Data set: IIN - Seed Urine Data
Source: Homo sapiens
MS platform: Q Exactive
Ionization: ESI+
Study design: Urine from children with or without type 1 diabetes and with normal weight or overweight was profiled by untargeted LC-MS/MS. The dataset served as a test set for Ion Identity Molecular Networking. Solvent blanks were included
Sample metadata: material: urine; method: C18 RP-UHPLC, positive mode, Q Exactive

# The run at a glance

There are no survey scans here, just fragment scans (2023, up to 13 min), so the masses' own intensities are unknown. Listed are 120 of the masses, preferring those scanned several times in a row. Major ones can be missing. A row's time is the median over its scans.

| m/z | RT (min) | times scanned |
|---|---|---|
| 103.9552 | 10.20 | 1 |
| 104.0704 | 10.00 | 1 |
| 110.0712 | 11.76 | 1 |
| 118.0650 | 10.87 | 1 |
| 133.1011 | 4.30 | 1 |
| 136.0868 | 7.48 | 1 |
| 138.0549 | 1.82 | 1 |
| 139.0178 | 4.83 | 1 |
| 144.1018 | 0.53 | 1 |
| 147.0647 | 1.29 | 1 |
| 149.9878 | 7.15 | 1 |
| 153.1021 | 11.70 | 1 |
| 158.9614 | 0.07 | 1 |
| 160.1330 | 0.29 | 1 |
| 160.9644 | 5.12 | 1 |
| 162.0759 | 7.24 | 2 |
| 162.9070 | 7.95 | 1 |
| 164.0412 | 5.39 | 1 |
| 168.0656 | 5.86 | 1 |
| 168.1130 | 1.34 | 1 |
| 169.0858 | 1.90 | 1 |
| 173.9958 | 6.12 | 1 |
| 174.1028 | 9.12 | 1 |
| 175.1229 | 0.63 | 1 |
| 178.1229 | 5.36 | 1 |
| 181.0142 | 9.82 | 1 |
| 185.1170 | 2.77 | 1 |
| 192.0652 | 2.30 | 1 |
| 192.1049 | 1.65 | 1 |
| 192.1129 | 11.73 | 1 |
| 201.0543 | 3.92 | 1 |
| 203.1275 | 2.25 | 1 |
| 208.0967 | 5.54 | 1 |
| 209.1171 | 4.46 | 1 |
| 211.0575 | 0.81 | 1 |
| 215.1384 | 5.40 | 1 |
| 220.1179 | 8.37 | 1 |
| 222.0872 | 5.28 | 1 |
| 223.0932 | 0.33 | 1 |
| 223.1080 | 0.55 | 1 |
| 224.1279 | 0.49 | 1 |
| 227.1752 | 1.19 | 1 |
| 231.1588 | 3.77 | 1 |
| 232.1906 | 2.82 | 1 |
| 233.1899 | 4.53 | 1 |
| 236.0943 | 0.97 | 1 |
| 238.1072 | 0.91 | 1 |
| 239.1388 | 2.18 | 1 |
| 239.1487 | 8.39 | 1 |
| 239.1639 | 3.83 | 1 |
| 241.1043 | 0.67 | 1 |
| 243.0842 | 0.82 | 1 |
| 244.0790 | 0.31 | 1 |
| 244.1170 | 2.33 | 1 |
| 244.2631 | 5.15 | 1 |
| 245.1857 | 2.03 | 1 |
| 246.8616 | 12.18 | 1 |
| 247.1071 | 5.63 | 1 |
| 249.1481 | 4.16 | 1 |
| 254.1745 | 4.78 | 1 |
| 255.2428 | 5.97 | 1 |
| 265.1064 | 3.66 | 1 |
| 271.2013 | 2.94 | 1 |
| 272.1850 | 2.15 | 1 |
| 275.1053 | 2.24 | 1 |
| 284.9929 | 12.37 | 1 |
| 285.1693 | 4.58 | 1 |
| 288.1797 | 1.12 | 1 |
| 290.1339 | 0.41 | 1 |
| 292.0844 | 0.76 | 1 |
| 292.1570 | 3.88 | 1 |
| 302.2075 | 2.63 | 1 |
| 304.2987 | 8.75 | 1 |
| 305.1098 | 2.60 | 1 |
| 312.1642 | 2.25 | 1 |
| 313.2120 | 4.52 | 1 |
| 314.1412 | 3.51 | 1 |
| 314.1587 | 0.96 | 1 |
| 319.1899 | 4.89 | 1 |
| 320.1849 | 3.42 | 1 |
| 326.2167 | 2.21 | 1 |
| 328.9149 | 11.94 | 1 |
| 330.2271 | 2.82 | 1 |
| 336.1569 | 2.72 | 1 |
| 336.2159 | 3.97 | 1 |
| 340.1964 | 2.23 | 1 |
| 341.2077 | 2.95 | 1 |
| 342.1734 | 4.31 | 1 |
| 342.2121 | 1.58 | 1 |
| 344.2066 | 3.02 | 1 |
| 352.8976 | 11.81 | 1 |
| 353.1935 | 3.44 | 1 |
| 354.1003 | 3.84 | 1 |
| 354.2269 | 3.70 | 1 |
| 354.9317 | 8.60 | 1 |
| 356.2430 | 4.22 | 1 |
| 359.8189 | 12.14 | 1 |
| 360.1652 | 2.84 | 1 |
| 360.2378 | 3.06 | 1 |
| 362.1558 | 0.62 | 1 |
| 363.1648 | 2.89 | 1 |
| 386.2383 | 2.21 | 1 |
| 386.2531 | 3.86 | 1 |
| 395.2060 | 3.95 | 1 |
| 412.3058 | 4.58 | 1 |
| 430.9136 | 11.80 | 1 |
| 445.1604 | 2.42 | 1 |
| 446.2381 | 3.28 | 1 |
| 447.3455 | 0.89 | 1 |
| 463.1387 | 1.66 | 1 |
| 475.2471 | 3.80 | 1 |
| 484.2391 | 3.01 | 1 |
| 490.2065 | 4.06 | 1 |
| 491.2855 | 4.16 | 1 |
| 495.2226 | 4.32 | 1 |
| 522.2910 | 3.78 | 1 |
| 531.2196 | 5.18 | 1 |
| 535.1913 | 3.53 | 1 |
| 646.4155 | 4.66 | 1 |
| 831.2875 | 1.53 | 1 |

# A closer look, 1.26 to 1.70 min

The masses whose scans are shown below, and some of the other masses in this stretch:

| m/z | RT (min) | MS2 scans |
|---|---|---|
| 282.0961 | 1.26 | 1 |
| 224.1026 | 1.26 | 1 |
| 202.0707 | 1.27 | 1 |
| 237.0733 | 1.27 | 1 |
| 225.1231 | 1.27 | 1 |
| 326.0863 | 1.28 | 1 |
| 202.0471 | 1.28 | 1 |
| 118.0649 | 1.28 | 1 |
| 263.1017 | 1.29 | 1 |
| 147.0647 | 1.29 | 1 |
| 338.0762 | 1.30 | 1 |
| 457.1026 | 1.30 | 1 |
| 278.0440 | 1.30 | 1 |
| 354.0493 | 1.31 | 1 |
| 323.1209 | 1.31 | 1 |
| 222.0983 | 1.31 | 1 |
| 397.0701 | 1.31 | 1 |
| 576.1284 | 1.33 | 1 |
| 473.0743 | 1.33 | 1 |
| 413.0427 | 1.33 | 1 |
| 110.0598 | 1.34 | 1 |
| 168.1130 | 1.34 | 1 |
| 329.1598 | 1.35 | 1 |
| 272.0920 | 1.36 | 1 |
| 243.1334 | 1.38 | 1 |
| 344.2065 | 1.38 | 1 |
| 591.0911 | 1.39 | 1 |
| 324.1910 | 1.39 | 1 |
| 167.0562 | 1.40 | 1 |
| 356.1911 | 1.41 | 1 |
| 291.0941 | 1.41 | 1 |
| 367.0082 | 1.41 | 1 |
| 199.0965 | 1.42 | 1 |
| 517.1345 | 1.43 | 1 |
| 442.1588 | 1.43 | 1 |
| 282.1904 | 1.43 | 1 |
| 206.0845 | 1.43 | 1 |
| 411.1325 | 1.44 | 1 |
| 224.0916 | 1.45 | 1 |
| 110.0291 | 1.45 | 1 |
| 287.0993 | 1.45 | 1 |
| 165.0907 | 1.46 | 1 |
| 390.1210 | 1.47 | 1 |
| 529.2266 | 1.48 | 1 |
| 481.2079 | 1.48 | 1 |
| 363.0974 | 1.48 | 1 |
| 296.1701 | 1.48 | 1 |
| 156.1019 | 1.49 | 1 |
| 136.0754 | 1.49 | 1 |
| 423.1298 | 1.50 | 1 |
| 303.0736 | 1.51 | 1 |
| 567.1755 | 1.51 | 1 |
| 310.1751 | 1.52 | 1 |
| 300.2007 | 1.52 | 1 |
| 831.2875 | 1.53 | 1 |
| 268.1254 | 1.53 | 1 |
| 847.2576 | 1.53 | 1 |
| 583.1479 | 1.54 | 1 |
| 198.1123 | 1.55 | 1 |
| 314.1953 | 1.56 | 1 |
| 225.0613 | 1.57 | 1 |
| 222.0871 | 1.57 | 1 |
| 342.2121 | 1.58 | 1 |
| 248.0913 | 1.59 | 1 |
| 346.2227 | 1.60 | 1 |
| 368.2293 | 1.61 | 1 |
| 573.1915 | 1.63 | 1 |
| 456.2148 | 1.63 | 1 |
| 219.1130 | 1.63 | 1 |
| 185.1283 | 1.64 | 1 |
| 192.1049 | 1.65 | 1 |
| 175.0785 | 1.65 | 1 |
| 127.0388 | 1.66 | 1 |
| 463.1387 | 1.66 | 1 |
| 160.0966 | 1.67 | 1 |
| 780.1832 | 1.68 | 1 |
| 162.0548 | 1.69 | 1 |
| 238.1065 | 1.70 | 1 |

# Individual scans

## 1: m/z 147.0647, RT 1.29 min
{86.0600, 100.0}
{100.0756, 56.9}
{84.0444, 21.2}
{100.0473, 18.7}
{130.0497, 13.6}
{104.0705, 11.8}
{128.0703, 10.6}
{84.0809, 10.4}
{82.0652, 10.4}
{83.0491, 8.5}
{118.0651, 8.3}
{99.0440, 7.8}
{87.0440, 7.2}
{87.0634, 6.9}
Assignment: Small ions: 99.0440 C5H7O2+, 87.0440 C4H7O2+, 86.0600 C4H8NO+, 84.0809 C5H10N+, 84.0444 C4H6NO+, 83.0491 C5H7O+, 82.0652 C5H8N+.

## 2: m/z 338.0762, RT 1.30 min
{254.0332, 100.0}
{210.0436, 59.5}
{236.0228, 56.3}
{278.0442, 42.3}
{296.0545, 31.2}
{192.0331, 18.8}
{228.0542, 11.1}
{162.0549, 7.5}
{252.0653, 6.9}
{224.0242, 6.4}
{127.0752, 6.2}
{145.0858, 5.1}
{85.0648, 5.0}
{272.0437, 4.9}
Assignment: Small ions: 145.0858 C7H13O3+, 127.0752 C7H11O2+, 85.0648 C5H9O+.

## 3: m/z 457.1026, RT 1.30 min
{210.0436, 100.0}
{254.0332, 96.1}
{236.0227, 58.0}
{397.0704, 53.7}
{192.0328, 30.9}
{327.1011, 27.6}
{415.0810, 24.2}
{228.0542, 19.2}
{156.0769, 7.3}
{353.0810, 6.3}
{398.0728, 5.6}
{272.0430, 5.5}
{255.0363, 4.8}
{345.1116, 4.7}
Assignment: Tentative formulas, best first: C17H21N4O9S+, score 0.15.

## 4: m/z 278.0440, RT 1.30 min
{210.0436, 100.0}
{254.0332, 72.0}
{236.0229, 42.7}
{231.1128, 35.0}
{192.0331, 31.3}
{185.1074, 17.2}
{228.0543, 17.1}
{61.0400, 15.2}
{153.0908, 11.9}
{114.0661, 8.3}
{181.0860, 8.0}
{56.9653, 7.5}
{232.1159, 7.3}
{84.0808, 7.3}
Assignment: Small ions: 114.0661 C4H8N3O+, 84.0808 C5H10N+.

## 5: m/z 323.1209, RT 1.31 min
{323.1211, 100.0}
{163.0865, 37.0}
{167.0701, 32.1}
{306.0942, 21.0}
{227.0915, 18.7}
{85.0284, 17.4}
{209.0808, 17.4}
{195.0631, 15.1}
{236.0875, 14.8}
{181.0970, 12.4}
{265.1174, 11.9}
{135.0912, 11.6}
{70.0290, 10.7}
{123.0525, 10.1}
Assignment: Ion C13H20N2NaO6+, likely [M+Na]+ of C13H20N2O6; structure open. Class: Carboxylic acids and derivatives. A better scan would help confirm this.
Peak formulas, by exact mass: 70.0290 = C3H4NO+; 85.0284 = C4H5O2+; 123.0525 = C4H8N2NaO+; 135.0912 = C8H11N2+; 163.0865 = C9H11N2O+; 167.0701 = C9H11O3+; 181.0970 = C9H13N2O2+; 195.0631 = C8H12NaO4+; 209.0808 = C11H13O4+; 227.0915 = C11H15O5+ (loss of C2H5N2NaO); 265.1174 = C13H17N2O4+; 306.0942 = C13H17NNaO6+ (loss of NH3); 323.1211 = C13H20N2NaO6+ (precursor)

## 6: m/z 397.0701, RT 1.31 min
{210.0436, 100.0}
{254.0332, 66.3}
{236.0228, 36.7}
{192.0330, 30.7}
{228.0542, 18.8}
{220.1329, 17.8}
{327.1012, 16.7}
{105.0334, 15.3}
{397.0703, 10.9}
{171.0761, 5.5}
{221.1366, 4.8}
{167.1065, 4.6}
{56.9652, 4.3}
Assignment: Tentative formulas, best first: C16H17N2O8S+, score 0.57. If right, neutral C16H16N2O8S, [M+H]+. Assuming C16H17N2O8S+: fragments: 254.0332 C7H12NO7S+, 236.0228 C7H10NO6S+, 210.0436 C6H12NO5S+, 192.0330 C6H10NO4S+, 171.0761 C7H11N2O3+, 105.0334 C7H5O+.

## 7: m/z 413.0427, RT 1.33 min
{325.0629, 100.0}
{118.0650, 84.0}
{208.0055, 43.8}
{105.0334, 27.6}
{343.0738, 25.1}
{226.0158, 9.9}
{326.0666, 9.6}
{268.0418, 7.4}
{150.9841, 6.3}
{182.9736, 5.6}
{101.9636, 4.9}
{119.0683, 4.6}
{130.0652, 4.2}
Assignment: Reads as iron adduct ion (FeC18H17N2O6+).

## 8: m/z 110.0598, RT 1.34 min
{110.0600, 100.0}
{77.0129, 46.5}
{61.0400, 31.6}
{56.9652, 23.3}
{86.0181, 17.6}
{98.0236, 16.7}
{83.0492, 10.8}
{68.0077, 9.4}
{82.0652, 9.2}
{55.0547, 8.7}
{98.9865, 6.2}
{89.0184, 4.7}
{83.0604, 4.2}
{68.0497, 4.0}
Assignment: Best ion formula, uncertain: C6H8NO+. Much of the strong signal is not assigned to this ion.

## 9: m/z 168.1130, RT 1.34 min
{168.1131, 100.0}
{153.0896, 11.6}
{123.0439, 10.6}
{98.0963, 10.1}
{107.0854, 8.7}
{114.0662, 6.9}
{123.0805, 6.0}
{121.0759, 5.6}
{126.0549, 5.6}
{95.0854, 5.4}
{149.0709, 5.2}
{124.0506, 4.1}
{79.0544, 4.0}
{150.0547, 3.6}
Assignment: Ion C8H14N3O+, likely [M+H]+ of C8H13N3O; structure open.
Peak formulas, by exact mass: 79.0544 = C6H7+ (loss of C2H7N3O); 95.0854 = C7H11+ (loss of CH3N3O); 98.0963 = C6H12N+ (loss of C2H2N2O); 114.0662 = C4H8N3O+ (loss of C4H6); 121.0759 = C7H9N2+ (loss of CH5NO); 124.0506 = C5H6N3O+ (loss of C3H8); 153.0896 = C7H11N3O+•; 168.1131 = C8H14N3O+ (precursor)

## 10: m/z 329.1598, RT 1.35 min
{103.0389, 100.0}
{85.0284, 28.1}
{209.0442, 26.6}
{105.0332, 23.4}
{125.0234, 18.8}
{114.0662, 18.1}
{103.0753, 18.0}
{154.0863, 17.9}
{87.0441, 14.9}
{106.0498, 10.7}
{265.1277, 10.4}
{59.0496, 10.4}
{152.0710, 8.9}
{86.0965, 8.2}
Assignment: Small ions: 154.0863 C8H12NO2+, 152.0710 C8H10NO2+, 125.0234 C6H5O3+, 114.0662 C4H8N3O+, 106.0498 C3H8NO3+, 103.0753 C5H11O2+, 103.0389 C4H7O3+, 87.0441 C4H7O2+, 86.0965 C5H12N+, 85.0284 C4H5O2+, 59.0496 C3H7O+.

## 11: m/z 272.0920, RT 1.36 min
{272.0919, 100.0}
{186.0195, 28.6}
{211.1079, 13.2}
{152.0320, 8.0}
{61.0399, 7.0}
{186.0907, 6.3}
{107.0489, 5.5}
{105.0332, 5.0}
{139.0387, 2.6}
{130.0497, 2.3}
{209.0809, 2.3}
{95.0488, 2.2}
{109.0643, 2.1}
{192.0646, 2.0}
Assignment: Ion C10H19NNaO4S+, likely [M+Na]+ of C10H19NO4S; structure open. Class: Carboxylic acids and derivatives.
Peak formulas, by exact mass: 95.0488 = C6H7O+; 105.0332 = C7H5O+; 107.0489 = C7H7O+; 109.0643 = C7H9O+; 130.0497 = C5H8NO3+; 139.0387 = C7H7O3+; 152.0320 = C5H7NNaO3+; 186.0195 = C5H9NNaO3S+ (loss of C5H10O); 272.0919 = C10H19NNaO4S+ (precursor)
Ranked candidates for C10H19NO4S [M+Na]+: N-acetylfelinine*, CC(=O)NC(CSC(C)(C)CCO)C(=O)O 0.38; not listed 0.62

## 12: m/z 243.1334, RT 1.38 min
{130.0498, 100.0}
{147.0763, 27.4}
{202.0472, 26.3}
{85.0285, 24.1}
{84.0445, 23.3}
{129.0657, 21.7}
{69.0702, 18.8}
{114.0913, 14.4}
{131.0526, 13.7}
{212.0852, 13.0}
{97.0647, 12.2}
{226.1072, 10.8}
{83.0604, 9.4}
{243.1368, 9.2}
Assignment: Ion C11H19N2O4+, likely [M+H]+ of C11H18N2O4; structure open. Class: Carboxylic acids and derivatives.
Peak formulas, by exact mass: 69.0702 = C5H9+; 83.0604 = C4H7N2+; 84.0445 = C4H6NO+; 85.0285 = C4H5O2+; 97.0647 = C6H9O+; 114.0913 = C6H12NO+; 129.0657 = C5H9N2O2+; 130.0498 = C5H8NO3+; 147.0763 = C5H11N2O3+ (loss of C6H8O); 226.1072 = C11H16NO4+ (loss of NH3)

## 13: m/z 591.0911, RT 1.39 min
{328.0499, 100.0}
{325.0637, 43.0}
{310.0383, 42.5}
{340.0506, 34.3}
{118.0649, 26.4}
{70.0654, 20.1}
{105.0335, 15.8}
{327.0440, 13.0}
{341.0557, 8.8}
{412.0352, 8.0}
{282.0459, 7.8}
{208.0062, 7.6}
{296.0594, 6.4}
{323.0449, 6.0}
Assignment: Small ions: 118.0649 C8H8N+, 70.0654 C4H8N+.

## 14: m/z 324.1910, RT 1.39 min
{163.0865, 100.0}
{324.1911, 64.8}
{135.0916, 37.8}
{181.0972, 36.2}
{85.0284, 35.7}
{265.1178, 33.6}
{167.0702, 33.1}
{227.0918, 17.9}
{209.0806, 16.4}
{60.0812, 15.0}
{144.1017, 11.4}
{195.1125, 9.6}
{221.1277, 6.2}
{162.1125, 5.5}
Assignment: Best ion formula, uncertain: C16H26N3O4+.
Peak formulas, by exact mass: 60.0812 = C3H10N+; 85.0284 = C4H5O2+; 135.0916 = C8H11N2+; 144.1017 = C7H14NO2+; 162.1125 = C7H16NO3+; 163.0865 = C9H11N2O+; 167.0702 = C9H11O3+; 181.0972 = C9H13N2O2+; 195.1125 = C10H15N2O2+; 209.0806 = C11H13O4+; 221.1277 = C12H17N2O2+; 265.1178 = C13H17N2O4+ (loss of C3H9N); 324.1911 = C16H26N3O4+ (precursor)

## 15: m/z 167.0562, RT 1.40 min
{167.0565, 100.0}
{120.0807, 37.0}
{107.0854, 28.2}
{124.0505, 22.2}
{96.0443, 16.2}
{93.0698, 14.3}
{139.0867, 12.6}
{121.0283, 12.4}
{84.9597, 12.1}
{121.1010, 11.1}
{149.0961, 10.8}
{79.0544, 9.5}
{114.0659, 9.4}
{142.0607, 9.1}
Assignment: Ion C6H7N4O2+, likely [M+H]+ of C6H6N4O2; structure open.

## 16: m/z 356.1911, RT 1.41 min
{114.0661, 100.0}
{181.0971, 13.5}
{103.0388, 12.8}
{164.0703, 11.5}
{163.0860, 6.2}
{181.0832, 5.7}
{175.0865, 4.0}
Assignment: The ion is C14H30NO9+. A better scan would help confirm this.

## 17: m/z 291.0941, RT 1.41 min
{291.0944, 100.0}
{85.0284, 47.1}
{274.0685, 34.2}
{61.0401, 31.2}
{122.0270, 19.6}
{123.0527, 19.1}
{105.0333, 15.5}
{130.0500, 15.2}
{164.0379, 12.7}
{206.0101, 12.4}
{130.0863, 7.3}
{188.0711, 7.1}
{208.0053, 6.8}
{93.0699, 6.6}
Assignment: Mass differences fit NH3 to 274.0685. Small ions: 130.0863 C6H12NO2+, 130.0500 C5H8NO3+, 93.0699 C7H9+, 85.0284 C4H5O2+. Tentative formulas, best first: C12H16N2NaO5+, score 0.09.

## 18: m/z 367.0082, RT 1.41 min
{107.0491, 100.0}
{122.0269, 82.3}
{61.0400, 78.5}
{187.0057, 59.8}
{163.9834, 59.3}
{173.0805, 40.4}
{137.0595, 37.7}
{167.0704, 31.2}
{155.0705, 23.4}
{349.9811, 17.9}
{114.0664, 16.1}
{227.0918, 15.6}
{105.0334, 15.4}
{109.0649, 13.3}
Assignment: Mass differences fit NH3 to 349.9811. Small ions: 155.0705 C8H11O3+, 109.0649 C7H9O+, 107.0491 C7H7O+. Tentative formulas, best first: C14H12ClN4O2S2+, score 0.46.

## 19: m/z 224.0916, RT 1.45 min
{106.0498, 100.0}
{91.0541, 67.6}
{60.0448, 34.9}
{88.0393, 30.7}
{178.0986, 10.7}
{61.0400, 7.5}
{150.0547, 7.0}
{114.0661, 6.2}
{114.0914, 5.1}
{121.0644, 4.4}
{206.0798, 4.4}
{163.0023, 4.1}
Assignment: The ion is C11H14NO4+. Class: Carboxylic acids and derivatives.
Peak formulas, by exact mass: 60.0448 = C2H6NO+; 88.0393 = C3H6NO2+; 91.0541 = C7H7+; 106.0498 = C3H8NO3+; 121.0644 = C8H9O+; 150.0547 = C8H8NO2+ (loss of C3H6O2)

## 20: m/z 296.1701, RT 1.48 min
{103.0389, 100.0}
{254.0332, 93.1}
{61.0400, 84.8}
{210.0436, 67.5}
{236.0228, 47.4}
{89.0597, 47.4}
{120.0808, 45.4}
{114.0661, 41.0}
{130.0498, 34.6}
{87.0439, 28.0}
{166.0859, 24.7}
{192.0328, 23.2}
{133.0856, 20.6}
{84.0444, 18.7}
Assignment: Best ion formula, uncertain: C12H26NO7+.

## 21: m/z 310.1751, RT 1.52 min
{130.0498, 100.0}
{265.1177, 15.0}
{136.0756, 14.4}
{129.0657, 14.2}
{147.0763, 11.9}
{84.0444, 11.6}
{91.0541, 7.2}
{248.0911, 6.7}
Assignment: Best ion formula, uncertain: C15H24N3O4+. Class: Carboxylic acids and derivatives.
Peak formulas, by exact mass: 84.0444 = C4H6NO+; 91.0541 = C7H7+; 129.0657 = C5H9N2O2+; 130.0498 = C5H8NO3+; 136.0756 = C8H10NO+; 147.0763 = C5H11N2O3+; 265.1177 = C13H17N2O4+ (loss of C2H7N)

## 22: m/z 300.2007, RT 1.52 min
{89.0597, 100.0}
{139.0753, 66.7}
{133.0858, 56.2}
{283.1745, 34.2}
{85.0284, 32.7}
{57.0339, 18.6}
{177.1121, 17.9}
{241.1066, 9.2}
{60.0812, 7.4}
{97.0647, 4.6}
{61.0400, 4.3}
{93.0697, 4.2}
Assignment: Best ion formula, uncertain: C12H30NO7+. A better scan would help confirm this.
Peak formulas, by exact mass: 57.0339 = C3H5O+; 85.0284 = C4H5O2+; 89.0597 = C4H9O2+; 93.0697 = C7H9+; 97.0647 = C6H9O+; 133.0858 = C6H13O3+; 139.0753 = C8H11O2+; 283.1745 = C12H27O7+ (loss of NH3)
Ranked candidates for C12H26O7 [M+NH4]+: Hexaethylene glycol, OCCOCCOCCOCCOCCOCCO 0.25; COC(COCCOCCOCC(OC)OC)OC 0.03; not listed 0.72

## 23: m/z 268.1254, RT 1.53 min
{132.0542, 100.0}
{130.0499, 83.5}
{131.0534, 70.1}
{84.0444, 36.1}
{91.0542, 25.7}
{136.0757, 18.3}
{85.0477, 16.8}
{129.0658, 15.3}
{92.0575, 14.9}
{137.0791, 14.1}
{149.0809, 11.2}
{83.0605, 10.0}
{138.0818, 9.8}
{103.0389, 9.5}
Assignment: Small ions: 130.0499 C5H8NO3+, 129.0658 C5H9N2O2+, 103.0389 C4H7O3+, 84.0444 C4H6NO+, 83.0605 C4H7N2+.

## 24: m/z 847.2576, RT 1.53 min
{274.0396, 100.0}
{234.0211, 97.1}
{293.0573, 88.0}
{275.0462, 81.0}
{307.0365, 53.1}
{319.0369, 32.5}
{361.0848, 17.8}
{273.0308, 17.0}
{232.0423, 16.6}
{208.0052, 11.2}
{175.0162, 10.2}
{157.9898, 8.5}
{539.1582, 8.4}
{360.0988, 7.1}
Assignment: Tentatively N6-Threonylcarbamoyladenosine, CC(O)C(NC(=O)Nc1ncnc2c1ncn2C1OC(CO)C(O)C1O)C(=O)O or a related isomer (C15H20N6O8, [2M+Na]+). Another ion of the same compound would help confirm this.

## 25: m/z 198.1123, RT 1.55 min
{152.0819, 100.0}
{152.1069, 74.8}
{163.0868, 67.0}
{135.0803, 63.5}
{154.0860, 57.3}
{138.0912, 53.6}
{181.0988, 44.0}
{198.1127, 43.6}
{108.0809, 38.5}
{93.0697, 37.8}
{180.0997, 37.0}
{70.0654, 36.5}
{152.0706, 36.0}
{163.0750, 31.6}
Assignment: The ion is C10H16NO3+.
Peak formulas, by exact mass: 70.0654 = C4H8N+; 93.0697 = C7H9+; 108.0809 = C7H10N+ (loss of C3H6O3); 135.0803 = C9H11O+ (loss of CH5NO2); 138.0912 = C8H12NO+ (loss of C2H4O2); 152.0706 = C8H10NO2+ (loss of C2H6O); 152.1069 = C9H14NO+ (loss of CH2O2); 154.0860 = C8H12NO2+ (loss of C2H4O); 163.0750 = C10H11O2+ (loss of H2O + NH3); 198.1127 = C10H16NO3+ (precursor)

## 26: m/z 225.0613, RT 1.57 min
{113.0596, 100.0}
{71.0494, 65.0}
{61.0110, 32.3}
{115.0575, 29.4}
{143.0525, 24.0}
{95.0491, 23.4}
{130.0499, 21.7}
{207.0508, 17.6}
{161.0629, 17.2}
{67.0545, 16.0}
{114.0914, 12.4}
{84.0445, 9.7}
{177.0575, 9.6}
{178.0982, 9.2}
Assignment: Ion C8H17O3S2+, likely [M+H]+ of C8H16O3S2; structure open.
Peak formulas, by exact mass: 61.0110 = C2H5S+; 67.0545 = C5H7+; 71.0494 = C4H7O+; 95.0491 = C6H7O+; 113.0596 = C6H9O2+; 115.0575 = C6H11S+; 143.0525 = C7H11OS+; 161.0629 = C7H13O2S+ (loss of CH4OS); 177.0575 = C7H13O3S+ (loss of CH4S); 207.0508 = C8H15O2S2+ (loss of H2O)

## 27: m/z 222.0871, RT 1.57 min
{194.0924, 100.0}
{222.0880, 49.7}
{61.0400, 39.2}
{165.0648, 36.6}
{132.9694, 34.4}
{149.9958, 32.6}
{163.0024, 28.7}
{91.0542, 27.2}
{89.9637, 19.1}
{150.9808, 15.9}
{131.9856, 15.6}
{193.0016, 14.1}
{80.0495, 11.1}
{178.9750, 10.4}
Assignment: The ion is C10H12N3O3+. Another ion of the same compound would help confirm this.
Peak formulas, by exact mass: 80.0495 = C5H6N+; 91.0542 = C7H7+; 165.0648 = C8H9N2O2+ (loss of C2H3NO); 194.0924 = C9H12N3O2+ (loss of CO); 222.0880 = C10H12N3O3+ (precursor)

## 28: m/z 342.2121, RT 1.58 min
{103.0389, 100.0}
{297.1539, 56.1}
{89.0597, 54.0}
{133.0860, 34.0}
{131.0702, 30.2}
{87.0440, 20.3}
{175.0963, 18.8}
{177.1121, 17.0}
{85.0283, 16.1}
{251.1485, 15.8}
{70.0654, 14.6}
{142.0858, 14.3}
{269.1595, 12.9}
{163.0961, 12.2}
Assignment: Tentatively CCOC(=O)COCCOCCOCCOCCOCCO or a related isomer (C14H28O8, [M+NH4]+).
Peak formulas, by exact mass: 85.0283 = C4H5O2+; 87.0440 = C4H7O2+; 89.0597 = C4H9O2+; 103.0389 = C4H7O3+; 131.0702 = C6H11O3+; 133.0860 = C6H13O3+; 163.0961 = C7H15O4+; 175.0963 = C8H15O4+; 177.1121 = C8H17O4+; 251.1485 = C11H23O6+ (loss of C3H9NO2); 269.1595 = C11H25O7+ (loss of C3H7NO); 297.1539 = C12H25O8+ (loss of C2H7N)
Ranked candidates for C14H28O8 [M+NH4]+: CCOC(=O)COCCOCCOCCOCCOCCO 0.42; not listed 0.58

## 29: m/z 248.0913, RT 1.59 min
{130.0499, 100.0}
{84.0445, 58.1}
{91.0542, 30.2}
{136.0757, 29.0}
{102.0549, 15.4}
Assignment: Tentatively N-Phenylacetylglutamic acid, O=C(O)CCC(NC(=O)Cc1ccccc1)C(=O)O or a related isomer (C13H15NO5, [M+H-H2O]+).
Peak formulas, by exact mass: 84.0445 = C4H6NO+; 91.0542 = C7H7+; 102.0549 = C4H8NO2+; 130.0499 = C5H8NO3+; 136.0757 = C8H10NO+
Ranked candidates for C13H15NO5 [M+H-H2O]+: N-Phenylacetylglutamic acid, O=C(O)CCC(NC(=O)Cc1ccccc1)C(=O)O 0.45; not listed 0.55

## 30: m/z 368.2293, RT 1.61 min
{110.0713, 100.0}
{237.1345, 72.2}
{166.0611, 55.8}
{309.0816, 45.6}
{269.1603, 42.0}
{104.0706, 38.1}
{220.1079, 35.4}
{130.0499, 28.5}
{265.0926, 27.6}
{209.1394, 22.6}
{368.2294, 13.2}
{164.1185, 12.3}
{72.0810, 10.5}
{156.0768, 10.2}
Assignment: Tentatively CC(C)CC(NC(=O)C(Cc1cnc[nH]1)NC(=O)C(N)C(C)C)C(=O)O or a related isomer (C17H29N5O4, [M+H]+).
Peak formulas, by exact mass: 72.0810 = C4H10N+; 104.0706 = C4H10NO2+; 110.0713 = C5H8N3+; 130.0499 = C5H8NO3+; 156.0768 = C6H10N3O2+; 164.1185 = C9H14N3+; 166.0611 = C7H8N3O2+; 209.1394 = C10H17N4O+; 220.1079 = C11H14N3O2+; 237.1345 = C11H17N4O2+; 269.1603 = C12H21N4O3+ (loss of C5H9NO); 368.2294 = C17H30N5O4+ (precursor)

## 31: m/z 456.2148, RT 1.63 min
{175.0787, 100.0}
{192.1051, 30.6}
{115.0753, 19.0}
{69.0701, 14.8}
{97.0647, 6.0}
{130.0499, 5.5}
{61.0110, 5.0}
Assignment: Small ions: 130.0499 C5H8NO3+, 115.0753 C6H11O2+, 97.0647 C6H9O+, 69.0701 C5H9+. Tentative formulas, best first: C21H34N3O6S+, score 0.17.

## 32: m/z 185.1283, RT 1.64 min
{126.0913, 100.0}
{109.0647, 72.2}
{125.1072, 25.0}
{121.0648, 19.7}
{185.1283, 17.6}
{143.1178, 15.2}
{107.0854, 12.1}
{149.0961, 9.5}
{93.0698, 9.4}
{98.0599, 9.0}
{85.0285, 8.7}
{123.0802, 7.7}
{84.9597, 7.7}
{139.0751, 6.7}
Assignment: Ion C9H17N2O2+, likely [M+H]+ of C9H16N2O2; structure open.
Peak formulas, by exact mass: 85.0285 = C4H5O2+; 93.0698 = C7H9+ (loss of C2H8N2O2); 98.0599 = C5H8NO+ (loss of C4H9NO); 107.0854 = C8H11+ (loss of CH6N2O2); 109.0647 = C7H9O+ (loss of C2H8N2O); 121.0648 = C8H9O+; 123.0802 = C8H11O+ (loss of CH6N2O); 125.1072 = C7H13N2+ (loss of C2H4O2); 126.0913 = C7H12NO+ (loss of C2H5NO); 139.0751 = C8H11O2+ (loss of CH6N2); 143.1178 = C7H15N2O+ (loss of C2H2O); 185.1283 = C9H17N2O2+ (precursor)

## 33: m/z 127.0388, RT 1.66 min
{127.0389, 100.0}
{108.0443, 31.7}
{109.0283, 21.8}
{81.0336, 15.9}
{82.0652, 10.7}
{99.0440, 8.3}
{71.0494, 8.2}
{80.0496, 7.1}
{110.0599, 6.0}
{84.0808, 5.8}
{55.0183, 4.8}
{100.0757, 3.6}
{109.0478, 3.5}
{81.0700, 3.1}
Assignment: Mass differences fit H2O to 109.0283, CO to 99.0440, CH2O2 to 81.0336. Small ions: 109.0283 C6H5O2+, 99.0440 C5H7O2+, 81.0336 C5H5O+, 71.0494 C4H7O+, 55.0183 C3H3O+.

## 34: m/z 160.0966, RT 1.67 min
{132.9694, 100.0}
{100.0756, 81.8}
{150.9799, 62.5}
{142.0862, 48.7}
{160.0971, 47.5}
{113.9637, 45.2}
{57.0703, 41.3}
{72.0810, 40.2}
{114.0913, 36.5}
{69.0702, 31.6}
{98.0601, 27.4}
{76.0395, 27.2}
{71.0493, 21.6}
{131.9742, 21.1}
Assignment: Ion C7H14NO3+, likely [M+H]+ of C7H13NO3; structure open.
Peak formulas, by exact mass: 57.0703 = C4H9+; 69.0702 = C5H9+ (loss of C2H5NO3); 71.0493 = C4H7O+ (loss of C3H7NO2); 72.0810 = C4H10N+ (loss of C3H4O3); 76.0395 = C2H6NO2+ (loss of C5H8O); 98.0601 = C5H8NO+ (loss of C2H6O2); 100.0756 = C5H10NO+ (loss of C2H4O2); 114.0913 = C6H12NO+ (loss of CH2O2); 142.0862 = C7H12NO2+ (loss of H2O); 160.0971 = C7H14NO3+ (precursor)
Ranked candidates for C7H13NO3 [M+H]+: Gly-C5:0, CCCCC(=O)NCC(=O)O 0.04; Isovalerylglycine, CC(C)CC(=O)NCC(=O)O 0.04; 2-methylbutyrylglycine, CCC(C)C(=O)NCC(=O)O 0.03; not listed 0.89

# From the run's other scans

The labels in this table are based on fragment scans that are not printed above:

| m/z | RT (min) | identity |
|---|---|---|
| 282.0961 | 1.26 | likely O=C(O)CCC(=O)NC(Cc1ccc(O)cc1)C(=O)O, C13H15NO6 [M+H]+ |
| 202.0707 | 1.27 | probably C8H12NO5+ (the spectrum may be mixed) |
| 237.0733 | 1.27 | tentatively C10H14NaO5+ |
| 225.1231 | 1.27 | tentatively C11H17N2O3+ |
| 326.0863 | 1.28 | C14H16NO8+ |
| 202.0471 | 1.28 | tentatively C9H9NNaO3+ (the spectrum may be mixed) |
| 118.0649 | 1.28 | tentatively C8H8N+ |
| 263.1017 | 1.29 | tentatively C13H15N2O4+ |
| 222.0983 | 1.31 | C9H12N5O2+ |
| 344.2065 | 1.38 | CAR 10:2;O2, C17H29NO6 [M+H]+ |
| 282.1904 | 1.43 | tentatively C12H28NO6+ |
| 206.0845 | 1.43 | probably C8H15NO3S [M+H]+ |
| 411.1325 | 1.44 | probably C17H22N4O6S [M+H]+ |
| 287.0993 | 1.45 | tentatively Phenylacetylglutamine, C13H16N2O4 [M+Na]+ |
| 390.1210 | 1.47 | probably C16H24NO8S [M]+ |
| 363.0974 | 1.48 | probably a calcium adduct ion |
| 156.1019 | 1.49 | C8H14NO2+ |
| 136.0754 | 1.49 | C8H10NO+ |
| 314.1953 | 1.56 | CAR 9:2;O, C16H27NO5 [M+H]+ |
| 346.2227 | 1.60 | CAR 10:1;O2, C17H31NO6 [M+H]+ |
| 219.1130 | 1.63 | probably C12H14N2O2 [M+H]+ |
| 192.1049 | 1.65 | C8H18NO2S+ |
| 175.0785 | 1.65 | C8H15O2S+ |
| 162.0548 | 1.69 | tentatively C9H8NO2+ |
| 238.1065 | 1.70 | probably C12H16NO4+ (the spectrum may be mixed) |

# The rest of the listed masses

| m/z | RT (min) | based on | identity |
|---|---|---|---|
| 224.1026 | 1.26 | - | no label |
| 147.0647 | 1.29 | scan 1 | no label |
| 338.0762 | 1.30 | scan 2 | no label |
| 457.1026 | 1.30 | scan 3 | no label |
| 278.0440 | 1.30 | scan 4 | no label |
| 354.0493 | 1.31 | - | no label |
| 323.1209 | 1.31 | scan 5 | probably C13H20N2O6 [M+Na]+ |
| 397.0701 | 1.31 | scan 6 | no label |
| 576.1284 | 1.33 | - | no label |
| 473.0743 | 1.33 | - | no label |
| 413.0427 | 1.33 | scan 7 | probably an iron adduct ion |
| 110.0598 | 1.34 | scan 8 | tentatively C6H8NO+ (the spectrum may be mixed) |
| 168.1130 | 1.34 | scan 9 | probably C8H13N3O [M+H]+ |
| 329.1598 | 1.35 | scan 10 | no label |
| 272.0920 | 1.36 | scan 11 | probably C10H19NO4S [M+Na]+ |
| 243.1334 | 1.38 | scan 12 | probably C11H18N2O4 [M+H]+ |
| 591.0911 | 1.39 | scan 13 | no label |
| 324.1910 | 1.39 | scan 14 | tentatively C16H26N3O4+ |
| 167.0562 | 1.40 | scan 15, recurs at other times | probably C6H6N4O2 [M+H]+ (perhaps background, or a peak's tail) |
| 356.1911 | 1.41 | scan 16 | probably C14H30NO9+ |
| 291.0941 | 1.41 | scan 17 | no label |
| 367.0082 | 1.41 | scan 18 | no label |
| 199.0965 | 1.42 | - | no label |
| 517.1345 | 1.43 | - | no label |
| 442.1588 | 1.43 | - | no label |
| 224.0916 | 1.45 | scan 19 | C11H14NO4+ |
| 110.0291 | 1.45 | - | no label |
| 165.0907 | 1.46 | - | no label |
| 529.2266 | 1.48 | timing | probably [2M+H]+ of the molecule that gives 287.0993 (tentatively Phenylacetylglutamine) |
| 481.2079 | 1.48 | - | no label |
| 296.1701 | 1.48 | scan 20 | tentatively C12H26NO7+ |
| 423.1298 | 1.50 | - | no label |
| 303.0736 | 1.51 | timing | probably [M+K]+ of the molecule that gives 287.0993 (tentatively Phenylacetylglutamine) |
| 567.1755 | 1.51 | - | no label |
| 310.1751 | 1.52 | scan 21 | tentatively C15H24N3O4+ |
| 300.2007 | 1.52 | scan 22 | tentatively C12H30NO7+ |
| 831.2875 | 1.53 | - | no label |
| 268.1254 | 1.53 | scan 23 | no label |
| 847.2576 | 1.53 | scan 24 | tentatively N6-Threonylcarbamoyladenosine or an isomer, C15H20N6O8 [2M+Na]+ |
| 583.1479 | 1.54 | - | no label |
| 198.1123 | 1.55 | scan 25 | C10H16NO3+ |
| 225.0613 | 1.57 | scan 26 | probably C8H16O3S2 [M+H]+ |
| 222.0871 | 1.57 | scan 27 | probably C10H12N3O3+ |
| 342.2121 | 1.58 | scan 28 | tentatively CCOC(=O)COCCOCCOCCOCCOCCO or an isomer, C14H28O8 [M+NH4]+, usually a lab contaminant |
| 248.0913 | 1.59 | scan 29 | tentatively N-Phenylacetylglutamic acid or an isomer, C13H15NO5 [M+H-H2O]+ |
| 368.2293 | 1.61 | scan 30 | tentatively CC(C)CC(NC(=O)C(Cc1cnc[nH]1)NC(=O)C(N)C(C)C)C(=O)O or an isomer, C17H29N5O4 [M+H]+ |
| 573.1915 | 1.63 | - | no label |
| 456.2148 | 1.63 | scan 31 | no label |
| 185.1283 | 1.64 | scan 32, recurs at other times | probably C9H16N2O2 [M+H]+ (perhaps background, or a peak's tail) |
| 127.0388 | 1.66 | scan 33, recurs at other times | no label (perhaps background, or a peak's tail) |
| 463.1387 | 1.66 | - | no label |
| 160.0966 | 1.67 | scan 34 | probably C7H13NO3 [M+H]+ |
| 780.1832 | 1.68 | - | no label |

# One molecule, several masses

- At 1.45 min, 3 masses probably come from one molecule, tentatively Phenylacetylglutamine (C13H16N2O4): 287.0993 [M+Na]+, 303.0736 [M+K]+ and 529.2266 [2M+H]+.